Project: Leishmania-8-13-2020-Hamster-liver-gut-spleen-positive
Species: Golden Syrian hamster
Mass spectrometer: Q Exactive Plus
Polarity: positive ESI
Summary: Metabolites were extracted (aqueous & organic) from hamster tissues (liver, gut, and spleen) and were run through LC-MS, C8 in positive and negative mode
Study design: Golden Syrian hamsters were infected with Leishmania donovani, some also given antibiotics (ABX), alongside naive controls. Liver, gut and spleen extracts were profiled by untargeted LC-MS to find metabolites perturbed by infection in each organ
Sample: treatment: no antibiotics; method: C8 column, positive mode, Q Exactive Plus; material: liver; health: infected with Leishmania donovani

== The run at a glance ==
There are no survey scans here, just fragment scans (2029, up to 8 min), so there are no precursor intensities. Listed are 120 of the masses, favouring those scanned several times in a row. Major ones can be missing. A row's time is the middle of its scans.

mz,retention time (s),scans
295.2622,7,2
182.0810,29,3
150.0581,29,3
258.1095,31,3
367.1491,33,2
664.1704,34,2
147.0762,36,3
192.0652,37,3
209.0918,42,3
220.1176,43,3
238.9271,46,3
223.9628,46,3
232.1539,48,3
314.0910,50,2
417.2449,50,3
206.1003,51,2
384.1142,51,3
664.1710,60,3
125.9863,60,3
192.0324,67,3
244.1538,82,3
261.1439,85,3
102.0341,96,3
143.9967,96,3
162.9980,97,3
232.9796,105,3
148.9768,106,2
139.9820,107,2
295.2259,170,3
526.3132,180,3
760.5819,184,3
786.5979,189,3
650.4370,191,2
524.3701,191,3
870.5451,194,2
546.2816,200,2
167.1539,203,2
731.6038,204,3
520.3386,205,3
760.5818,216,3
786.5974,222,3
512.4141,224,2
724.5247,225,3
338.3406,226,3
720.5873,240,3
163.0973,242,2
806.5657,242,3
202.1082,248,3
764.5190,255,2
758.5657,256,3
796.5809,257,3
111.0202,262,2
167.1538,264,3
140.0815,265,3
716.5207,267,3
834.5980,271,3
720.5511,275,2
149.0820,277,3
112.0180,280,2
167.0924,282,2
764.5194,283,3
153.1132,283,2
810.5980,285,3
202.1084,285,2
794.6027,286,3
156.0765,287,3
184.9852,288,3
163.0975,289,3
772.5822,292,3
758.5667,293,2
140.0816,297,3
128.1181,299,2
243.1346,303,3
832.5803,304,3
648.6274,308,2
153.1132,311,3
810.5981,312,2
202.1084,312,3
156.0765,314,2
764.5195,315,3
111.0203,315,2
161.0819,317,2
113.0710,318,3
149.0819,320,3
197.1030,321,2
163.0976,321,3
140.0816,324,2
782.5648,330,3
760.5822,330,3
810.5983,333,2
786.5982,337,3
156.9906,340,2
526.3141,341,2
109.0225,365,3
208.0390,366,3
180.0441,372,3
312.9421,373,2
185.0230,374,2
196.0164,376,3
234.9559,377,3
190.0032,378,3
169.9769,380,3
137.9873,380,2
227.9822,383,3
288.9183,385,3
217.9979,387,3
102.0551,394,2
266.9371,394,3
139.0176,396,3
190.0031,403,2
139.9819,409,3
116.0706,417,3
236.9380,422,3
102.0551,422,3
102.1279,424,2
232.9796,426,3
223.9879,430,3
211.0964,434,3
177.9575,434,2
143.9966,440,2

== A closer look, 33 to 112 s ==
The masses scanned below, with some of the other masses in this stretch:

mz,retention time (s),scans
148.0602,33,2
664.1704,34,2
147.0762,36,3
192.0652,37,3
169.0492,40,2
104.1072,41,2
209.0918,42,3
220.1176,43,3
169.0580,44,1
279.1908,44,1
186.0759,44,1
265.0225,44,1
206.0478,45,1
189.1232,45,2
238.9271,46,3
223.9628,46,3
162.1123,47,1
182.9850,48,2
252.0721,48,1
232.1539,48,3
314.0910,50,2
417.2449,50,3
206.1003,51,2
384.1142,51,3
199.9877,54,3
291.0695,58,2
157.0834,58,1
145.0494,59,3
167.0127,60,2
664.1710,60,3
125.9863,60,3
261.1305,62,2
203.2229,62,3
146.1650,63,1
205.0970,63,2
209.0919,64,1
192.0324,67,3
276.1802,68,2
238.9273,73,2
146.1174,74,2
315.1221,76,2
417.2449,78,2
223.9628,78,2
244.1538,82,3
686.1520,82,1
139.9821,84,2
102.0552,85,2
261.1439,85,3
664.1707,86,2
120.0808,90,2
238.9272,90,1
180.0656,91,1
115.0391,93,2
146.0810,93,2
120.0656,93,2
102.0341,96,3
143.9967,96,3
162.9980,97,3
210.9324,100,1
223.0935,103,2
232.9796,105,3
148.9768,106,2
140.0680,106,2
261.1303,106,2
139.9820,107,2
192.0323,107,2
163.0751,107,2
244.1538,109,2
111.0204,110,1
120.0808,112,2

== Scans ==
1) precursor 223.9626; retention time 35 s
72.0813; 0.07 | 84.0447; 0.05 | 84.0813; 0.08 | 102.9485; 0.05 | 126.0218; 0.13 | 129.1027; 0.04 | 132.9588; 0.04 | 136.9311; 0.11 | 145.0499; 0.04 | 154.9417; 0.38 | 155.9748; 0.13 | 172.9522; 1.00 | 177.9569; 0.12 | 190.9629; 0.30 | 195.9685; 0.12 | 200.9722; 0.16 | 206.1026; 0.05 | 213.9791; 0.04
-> Likely inorganic or metal-containing ion. (p = 0.80)

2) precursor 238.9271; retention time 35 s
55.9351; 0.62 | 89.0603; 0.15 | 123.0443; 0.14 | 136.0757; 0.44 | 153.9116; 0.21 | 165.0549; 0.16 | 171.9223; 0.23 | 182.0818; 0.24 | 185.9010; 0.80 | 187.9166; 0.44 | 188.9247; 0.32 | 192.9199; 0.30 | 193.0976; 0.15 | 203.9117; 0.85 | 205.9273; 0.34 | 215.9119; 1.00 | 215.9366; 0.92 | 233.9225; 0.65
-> Likely inorganic or metal-containing ion. (p = 0.80)

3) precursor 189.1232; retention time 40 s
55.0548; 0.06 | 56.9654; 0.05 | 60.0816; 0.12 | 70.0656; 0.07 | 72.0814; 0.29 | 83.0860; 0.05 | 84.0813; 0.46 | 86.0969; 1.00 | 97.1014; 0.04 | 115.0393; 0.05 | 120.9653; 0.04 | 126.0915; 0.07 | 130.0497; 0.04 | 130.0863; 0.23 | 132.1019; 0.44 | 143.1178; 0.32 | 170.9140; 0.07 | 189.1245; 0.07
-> Formula C8H16N2O3, ion [M+H]+. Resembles Gly-Ile (CCC(C)C(NC(=O)CN)C(=O)O) but not peak for peak; possibly an isomer. Belongs to Organic acids and derivatives > Carboxylic acids and derivatives.

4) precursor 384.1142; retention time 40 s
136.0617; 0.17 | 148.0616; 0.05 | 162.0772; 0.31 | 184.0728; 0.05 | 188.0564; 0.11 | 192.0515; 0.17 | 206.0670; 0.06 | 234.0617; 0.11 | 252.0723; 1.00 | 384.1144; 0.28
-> Level 2: S-N6-succinyladenosine | C14H17N5O8 | [M+H]+ | O=C(O)CC(Nc1ncnc2c1ncn2C1OC(CO)C(O)C1O)C(=O)O A positional isomer or stereoisomer could give the same spectrum. Belongs to Nucleosides, nucleotides, and analogues > Purine nucleosides.

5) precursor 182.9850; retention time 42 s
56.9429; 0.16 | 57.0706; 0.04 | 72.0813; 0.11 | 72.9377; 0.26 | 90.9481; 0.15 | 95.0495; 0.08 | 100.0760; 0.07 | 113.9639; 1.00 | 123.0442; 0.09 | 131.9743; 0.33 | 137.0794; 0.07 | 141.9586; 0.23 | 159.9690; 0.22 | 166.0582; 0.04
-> Likely inorganic or metal-containing ion. (p = 0.80)

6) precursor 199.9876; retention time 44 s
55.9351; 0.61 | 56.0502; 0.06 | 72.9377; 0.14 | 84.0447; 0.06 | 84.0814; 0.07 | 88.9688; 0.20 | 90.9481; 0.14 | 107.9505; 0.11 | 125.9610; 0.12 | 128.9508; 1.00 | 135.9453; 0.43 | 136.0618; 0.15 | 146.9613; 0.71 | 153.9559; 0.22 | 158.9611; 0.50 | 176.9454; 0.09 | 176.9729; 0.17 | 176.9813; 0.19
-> Likely inorganic or metal-containing ion. (p = 0.80)

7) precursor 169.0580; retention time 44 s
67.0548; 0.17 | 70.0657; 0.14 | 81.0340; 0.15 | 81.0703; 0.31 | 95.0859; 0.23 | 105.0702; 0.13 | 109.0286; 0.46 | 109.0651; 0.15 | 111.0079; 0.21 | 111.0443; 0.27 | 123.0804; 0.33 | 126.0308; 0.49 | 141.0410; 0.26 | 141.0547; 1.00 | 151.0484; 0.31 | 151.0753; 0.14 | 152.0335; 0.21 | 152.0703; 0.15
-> Neutral losses: H2O to 151.0484. By mass alone: 70.0657 C4H8N+. No formula scored well. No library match.

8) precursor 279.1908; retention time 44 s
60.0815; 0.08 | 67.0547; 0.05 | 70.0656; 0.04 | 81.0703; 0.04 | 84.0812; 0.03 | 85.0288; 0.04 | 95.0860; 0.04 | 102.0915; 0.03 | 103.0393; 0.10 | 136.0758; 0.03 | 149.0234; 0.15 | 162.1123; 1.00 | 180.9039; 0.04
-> Best ion formula, uncertain: C12H27N2O5+. Another ion of the same compound would help confirm this. (p = 0.63)

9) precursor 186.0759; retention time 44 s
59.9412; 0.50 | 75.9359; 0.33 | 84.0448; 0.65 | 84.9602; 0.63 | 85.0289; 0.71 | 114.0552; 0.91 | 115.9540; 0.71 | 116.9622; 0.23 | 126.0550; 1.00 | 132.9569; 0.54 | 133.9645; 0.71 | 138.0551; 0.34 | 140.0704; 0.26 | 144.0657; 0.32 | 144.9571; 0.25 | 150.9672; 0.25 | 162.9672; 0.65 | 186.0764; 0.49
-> Neutral losses: C2H2O to 144.0657, CH2O2 to 140.0704, C2H4O2 to 126.0550. Ion formula C8H12NO4+; adduct and structure open. A better scan would help confirm this. Much of the strong signal is not assigned to this ion.

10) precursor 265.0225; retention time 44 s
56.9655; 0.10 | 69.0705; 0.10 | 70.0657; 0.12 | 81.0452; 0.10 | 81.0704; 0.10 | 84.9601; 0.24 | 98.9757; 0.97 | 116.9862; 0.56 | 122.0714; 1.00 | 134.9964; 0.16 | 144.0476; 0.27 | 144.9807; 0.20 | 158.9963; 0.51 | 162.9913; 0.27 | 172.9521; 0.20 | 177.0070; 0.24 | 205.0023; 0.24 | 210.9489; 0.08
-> Reads as calcium adduct ion (CaC7H13O8+). A better scan would help confirm this. (p = 0.90)

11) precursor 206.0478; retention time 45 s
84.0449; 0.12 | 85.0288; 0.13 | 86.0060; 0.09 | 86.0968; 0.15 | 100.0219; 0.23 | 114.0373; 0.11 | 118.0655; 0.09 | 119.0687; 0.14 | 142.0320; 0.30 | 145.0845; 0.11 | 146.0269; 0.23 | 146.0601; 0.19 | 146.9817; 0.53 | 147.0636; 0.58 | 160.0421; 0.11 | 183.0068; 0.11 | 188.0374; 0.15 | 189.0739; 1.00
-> Neutral losses: H2O to 188.0374, CH2O2 to 160.0421, C2H4O2 to 146.0269, CH2O2 + H2O to 142.0320. Ion formula C7H12NO4S+; adduct and structure open. A better scan would help confirm this. Much of the strong signal is not assigned to this ion.

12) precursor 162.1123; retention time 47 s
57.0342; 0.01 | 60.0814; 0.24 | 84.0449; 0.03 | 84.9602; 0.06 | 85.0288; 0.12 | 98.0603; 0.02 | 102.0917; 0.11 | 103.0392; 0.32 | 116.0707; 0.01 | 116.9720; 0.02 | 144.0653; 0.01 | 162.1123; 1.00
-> Ion formula C7H16NO3+; adduct and structure open. (p = 1.00) Likely class: Organonitrogen compounds.

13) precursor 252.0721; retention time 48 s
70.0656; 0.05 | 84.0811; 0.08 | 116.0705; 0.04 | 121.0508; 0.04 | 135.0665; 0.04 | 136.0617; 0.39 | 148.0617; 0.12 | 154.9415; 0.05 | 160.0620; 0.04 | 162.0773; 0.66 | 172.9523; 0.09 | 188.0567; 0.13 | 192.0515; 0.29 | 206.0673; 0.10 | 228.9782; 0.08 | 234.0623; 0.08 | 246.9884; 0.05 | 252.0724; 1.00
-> Neutral losses: H2O to 234.0623, CH2O2 to 206.0673, C2H4O2 to 192.0515, CH2O2 + H2O to 188.0567. [M+H]+ of C9H9N5O4; best candidate, uncertain: 2-(9H-purin-6-ylamino)butanedioic acid, O=C(O)CC(Nc1ncnc2[nH]cnc12)C(=O)O. (p = 0.68). Likely class: Carboxylic acids and derivatives.
Possible structures for C9H9N5O4 [M+H]+ (probability): 2-(9H-purin-6-ylamino)butanedioic acid, O=C(O)CC(Nc1ncnc2[nH]cnc12)C(=O)O: 0.68; something else: 0.32

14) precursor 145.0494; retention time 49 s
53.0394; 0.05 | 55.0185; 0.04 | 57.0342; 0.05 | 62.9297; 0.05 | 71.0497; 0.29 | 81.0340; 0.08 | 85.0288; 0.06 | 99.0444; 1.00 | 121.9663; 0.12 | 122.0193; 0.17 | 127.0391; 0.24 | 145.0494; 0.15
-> Fragments: 127.0391 C6H7O3+, 99.0444 C5H7O2+, 85.0288 C4H5O2+, 81.0340 C5H5O+, 71.0497 C4H7O+, 53.0394 C4H5+. Ion formula C6H9O4+; adduct and structure open. (p = 1.00)

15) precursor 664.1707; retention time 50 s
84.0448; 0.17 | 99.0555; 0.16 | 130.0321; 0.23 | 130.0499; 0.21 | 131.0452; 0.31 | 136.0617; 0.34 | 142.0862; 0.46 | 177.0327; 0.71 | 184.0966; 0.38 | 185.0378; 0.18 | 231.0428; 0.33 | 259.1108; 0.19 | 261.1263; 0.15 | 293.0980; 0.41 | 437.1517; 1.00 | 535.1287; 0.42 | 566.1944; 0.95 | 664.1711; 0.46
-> Level 4: C26H24F3N9O9 | [M+H]+.

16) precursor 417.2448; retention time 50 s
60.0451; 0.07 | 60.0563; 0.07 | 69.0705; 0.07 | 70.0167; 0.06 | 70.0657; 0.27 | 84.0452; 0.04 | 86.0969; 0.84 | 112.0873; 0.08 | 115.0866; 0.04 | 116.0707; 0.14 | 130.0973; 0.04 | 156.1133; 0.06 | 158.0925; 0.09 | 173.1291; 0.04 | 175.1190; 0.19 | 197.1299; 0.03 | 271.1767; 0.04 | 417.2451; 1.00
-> Assigned ions: 175.1190 C6H15N4O2+, 158.0925 C6H12N3O2+, 116.0707 C5H10NO2+, 112.0873 C5H10N3+, 86.0969 C5H12N+, 70.0657 C4H8N+. Ion C17H33N6O6+, likely [M+H]+ of C17H32N6O6; structure open. (p = 0.99) Likely class: Polypeptides.

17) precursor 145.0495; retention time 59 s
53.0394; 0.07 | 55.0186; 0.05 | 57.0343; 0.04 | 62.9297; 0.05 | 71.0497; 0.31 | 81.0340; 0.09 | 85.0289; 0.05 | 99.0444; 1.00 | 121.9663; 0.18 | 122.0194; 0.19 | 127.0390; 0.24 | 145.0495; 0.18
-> Peaks explained: 127.0390 C6H7O3+, 99.0444 C5H7O2+, 81.0340 C5H5O+, 71.0497 C4H7O+. Ion formula C6H9O4+; adduct and structure open. (p = 1.00)

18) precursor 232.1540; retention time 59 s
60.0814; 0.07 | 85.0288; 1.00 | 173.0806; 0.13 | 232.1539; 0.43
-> Losses: C3H9N (trimethylamine) to 173.0806. Diagnostic: 85.0288 acylcarnitine marker, 60.0814 protonated trimethylamine. C11H22NO4, seen as [M]+: CAR 4:0. Branching and the place of the chain on the backbone are not determined. Class: acylcarnitine.

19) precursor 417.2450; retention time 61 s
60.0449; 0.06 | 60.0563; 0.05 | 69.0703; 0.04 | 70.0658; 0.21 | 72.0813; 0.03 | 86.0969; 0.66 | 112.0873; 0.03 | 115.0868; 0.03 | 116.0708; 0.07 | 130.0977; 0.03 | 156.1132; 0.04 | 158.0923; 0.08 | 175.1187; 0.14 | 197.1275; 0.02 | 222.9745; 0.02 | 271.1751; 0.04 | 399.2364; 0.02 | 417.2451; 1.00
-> Assigned product ions: 175.1187 C6H15N4O2+, 158.0923 C6H12N3O2+, 116.0708 C5H10NO2+, 86.0969 C5H12N+, 70.0658 C4H8N+, 60.0449 C2H6NO+. Ion C17H33N6O6+, likely [M+H]+ of C17H32N6O6; structure open. (p = 0.99) Likely class: Polypeptides.

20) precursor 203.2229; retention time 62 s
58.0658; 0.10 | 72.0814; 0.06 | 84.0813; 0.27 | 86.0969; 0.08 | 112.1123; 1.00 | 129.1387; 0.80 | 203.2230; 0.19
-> [M+H]+, C10H26N4, NCCCNCCCCNCCCN, Spermine [level 2] Isomers are not excluded. (Organic nitrogen compounds > Organonitrogen compounds)

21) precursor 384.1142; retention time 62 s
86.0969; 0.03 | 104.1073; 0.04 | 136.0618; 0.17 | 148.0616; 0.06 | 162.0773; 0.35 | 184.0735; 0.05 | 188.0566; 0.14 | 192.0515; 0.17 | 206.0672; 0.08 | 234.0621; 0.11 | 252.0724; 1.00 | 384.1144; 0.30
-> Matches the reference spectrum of S-N6-succinyladenosine. Formula C14H17N5O8, ion [M+H]+, structure O=C(O)CC(Nc1ncnc2c1ncn2C1OC(CO)C(O)C1O)C(=O)O. (Purine nucleosides)

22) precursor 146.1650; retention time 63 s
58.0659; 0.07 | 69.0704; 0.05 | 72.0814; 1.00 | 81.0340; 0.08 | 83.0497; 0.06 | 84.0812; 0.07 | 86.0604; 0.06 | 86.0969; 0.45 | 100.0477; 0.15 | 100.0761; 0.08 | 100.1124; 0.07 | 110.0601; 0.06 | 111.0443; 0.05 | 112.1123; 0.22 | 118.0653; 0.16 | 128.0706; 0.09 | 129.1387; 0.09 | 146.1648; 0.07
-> spermidine, NCCCCNCCCN; C7H19N3, [M+H]+. No standard was run. (p = 0.90). Likely class: Organonitrogen compounds.
Possible structures for C7H19N3 [M+H]+ (probability): spermidine, NCCCCNCCCN: 0.90; something else: 0.10

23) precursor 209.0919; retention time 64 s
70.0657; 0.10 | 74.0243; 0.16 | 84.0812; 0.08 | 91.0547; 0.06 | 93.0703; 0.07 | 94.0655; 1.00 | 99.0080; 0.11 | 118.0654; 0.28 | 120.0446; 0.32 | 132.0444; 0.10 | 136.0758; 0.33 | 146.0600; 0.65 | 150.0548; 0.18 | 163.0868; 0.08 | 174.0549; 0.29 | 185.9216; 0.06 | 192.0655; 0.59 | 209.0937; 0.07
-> [M+H]+, C10H12N2O3, Nc1ccccc1C(=O)CC(N)C(=O)O, Kynurenine [level 2]

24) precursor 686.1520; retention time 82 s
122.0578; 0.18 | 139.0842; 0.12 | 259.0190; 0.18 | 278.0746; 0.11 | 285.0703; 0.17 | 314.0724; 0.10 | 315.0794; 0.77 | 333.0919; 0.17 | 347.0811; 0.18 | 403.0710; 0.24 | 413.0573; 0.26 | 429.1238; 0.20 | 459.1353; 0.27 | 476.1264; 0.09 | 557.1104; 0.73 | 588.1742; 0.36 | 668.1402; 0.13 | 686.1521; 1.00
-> Neutral losses: C5H7NO3 to 557.1104. No formula scored well. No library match.

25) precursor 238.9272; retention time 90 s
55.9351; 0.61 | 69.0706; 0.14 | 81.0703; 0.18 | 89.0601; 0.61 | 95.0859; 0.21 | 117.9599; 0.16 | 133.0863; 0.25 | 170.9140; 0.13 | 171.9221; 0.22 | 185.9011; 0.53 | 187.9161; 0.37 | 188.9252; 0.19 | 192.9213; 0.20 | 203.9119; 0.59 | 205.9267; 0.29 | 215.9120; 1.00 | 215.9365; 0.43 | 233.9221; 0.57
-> Likely inorganic or metal-containing ion. (p = 0.80)

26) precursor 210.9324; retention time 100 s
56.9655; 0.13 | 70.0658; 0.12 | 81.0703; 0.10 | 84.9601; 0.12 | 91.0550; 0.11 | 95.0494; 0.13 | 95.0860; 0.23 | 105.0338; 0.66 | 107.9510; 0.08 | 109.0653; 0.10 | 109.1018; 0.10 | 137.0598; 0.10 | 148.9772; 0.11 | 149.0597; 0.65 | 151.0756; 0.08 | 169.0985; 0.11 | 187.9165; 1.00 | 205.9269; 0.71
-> No formula scored well. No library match.

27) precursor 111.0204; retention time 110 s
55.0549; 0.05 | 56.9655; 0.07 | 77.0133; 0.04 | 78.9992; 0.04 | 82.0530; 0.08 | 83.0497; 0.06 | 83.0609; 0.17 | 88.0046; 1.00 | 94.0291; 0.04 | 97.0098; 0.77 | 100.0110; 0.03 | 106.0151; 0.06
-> No formula scored well. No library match.

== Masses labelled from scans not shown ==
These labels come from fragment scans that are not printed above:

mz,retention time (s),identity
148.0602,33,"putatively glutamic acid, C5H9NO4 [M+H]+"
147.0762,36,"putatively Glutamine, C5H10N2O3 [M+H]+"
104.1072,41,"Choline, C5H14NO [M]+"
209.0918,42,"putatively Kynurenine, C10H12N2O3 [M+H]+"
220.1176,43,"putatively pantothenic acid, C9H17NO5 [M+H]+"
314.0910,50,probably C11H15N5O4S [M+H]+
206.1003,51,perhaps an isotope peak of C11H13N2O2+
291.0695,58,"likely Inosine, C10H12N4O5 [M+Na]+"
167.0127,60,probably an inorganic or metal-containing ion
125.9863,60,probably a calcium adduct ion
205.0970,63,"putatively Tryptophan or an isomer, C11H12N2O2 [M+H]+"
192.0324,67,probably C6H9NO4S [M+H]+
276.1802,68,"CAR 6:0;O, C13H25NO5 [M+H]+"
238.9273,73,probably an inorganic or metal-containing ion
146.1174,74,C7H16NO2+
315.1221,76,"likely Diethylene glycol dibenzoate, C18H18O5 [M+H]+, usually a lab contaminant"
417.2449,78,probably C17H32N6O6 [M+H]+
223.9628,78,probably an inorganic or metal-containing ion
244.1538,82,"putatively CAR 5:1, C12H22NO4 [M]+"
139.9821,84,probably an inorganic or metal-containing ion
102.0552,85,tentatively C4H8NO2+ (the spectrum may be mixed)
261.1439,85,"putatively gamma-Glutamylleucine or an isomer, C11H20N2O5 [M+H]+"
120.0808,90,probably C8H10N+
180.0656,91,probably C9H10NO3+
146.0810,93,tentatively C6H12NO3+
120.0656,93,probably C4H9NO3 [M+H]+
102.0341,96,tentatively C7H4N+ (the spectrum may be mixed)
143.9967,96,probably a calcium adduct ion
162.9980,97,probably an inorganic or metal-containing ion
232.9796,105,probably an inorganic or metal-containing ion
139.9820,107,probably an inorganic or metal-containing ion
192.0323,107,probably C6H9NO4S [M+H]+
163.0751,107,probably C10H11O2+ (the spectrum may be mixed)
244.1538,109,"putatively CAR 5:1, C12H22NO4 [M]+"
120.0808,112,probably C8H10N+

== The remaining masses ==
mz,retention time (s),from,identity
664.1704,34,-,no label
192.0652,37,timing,probably [M+H-NH3]+ of the molecule that gives 209.0918 (putatively Kynurenine)
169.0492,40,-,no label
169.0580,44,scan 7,no label
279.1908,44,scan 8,tentatively C12H27N2O5+
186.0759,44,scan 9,probably C8H12NO4+ (the spectrum may be mixed)
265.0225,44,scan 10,probably a calcium adduct ion
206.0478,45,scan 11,probably C7H12NO4S+ (the spectrum may be mixed)
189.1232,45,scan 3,"tentatively Gly-Ile or an isomer, C8H16N2O3 [M+H]+"
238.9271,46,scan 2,probably an inorganic or metal-containing ion
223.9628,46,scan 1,probably an inorganic or metal-containing ion
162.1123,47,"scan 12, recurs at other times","C7H16NO3+ (perhaps background, or a peak's tail)"
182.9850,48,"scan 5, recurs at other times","probably an inorganic or metal-containing ion (perhaps background, or a peak's tail)"
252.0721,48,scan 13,"tentatively 2-(9H-purin-6-ylamino)butanedioic acid, C9H9N5O4 [M+H]+"
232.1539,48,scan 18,"putatively CAR 4:0, C11H22NO4 [M]+"
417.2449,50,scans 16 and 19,probably C17H32N6O6 [M+H]+
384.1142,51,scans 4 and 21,"putatively S-N6-succinyladenosine, C14H17N5O8 [M+H]+"
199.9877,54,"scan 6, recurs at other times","probably an inorganic or metal-containing ion (perhaps background, or a peak's tail)"
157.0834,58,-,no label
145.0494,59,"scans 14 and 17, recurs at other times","C6H9O4+ (perhaps background, or a peak's tail)"
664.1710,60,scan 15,probably C26H24F3N9O9 [M+H]+
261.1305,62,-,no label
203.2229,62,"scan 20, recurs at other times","putatively Spermine, C10H26N4 [M+H]+ (perhaps background, or a peak's tail)"
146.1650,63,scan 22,"spermidine, C7H19N3 [M+H]+"
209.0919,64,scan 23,"putatively Kynurenine, C10H12N2O3 [M+H]+"
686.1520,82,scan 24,no label
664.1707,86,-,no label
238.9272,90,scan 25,probably an inorganic or metal-containing ion
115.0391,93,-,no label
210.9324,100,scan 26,no label
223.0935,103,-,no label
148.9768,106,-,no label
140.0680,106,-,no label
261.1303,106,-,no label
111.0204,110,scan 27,no label

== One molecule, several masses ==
- At 42 s, 2 masses probably come from one molecule, putatively Kynurenine (C10H12N2O3): 209.0918 [M+H]+ and 192.0652 [M+H-NH3]+.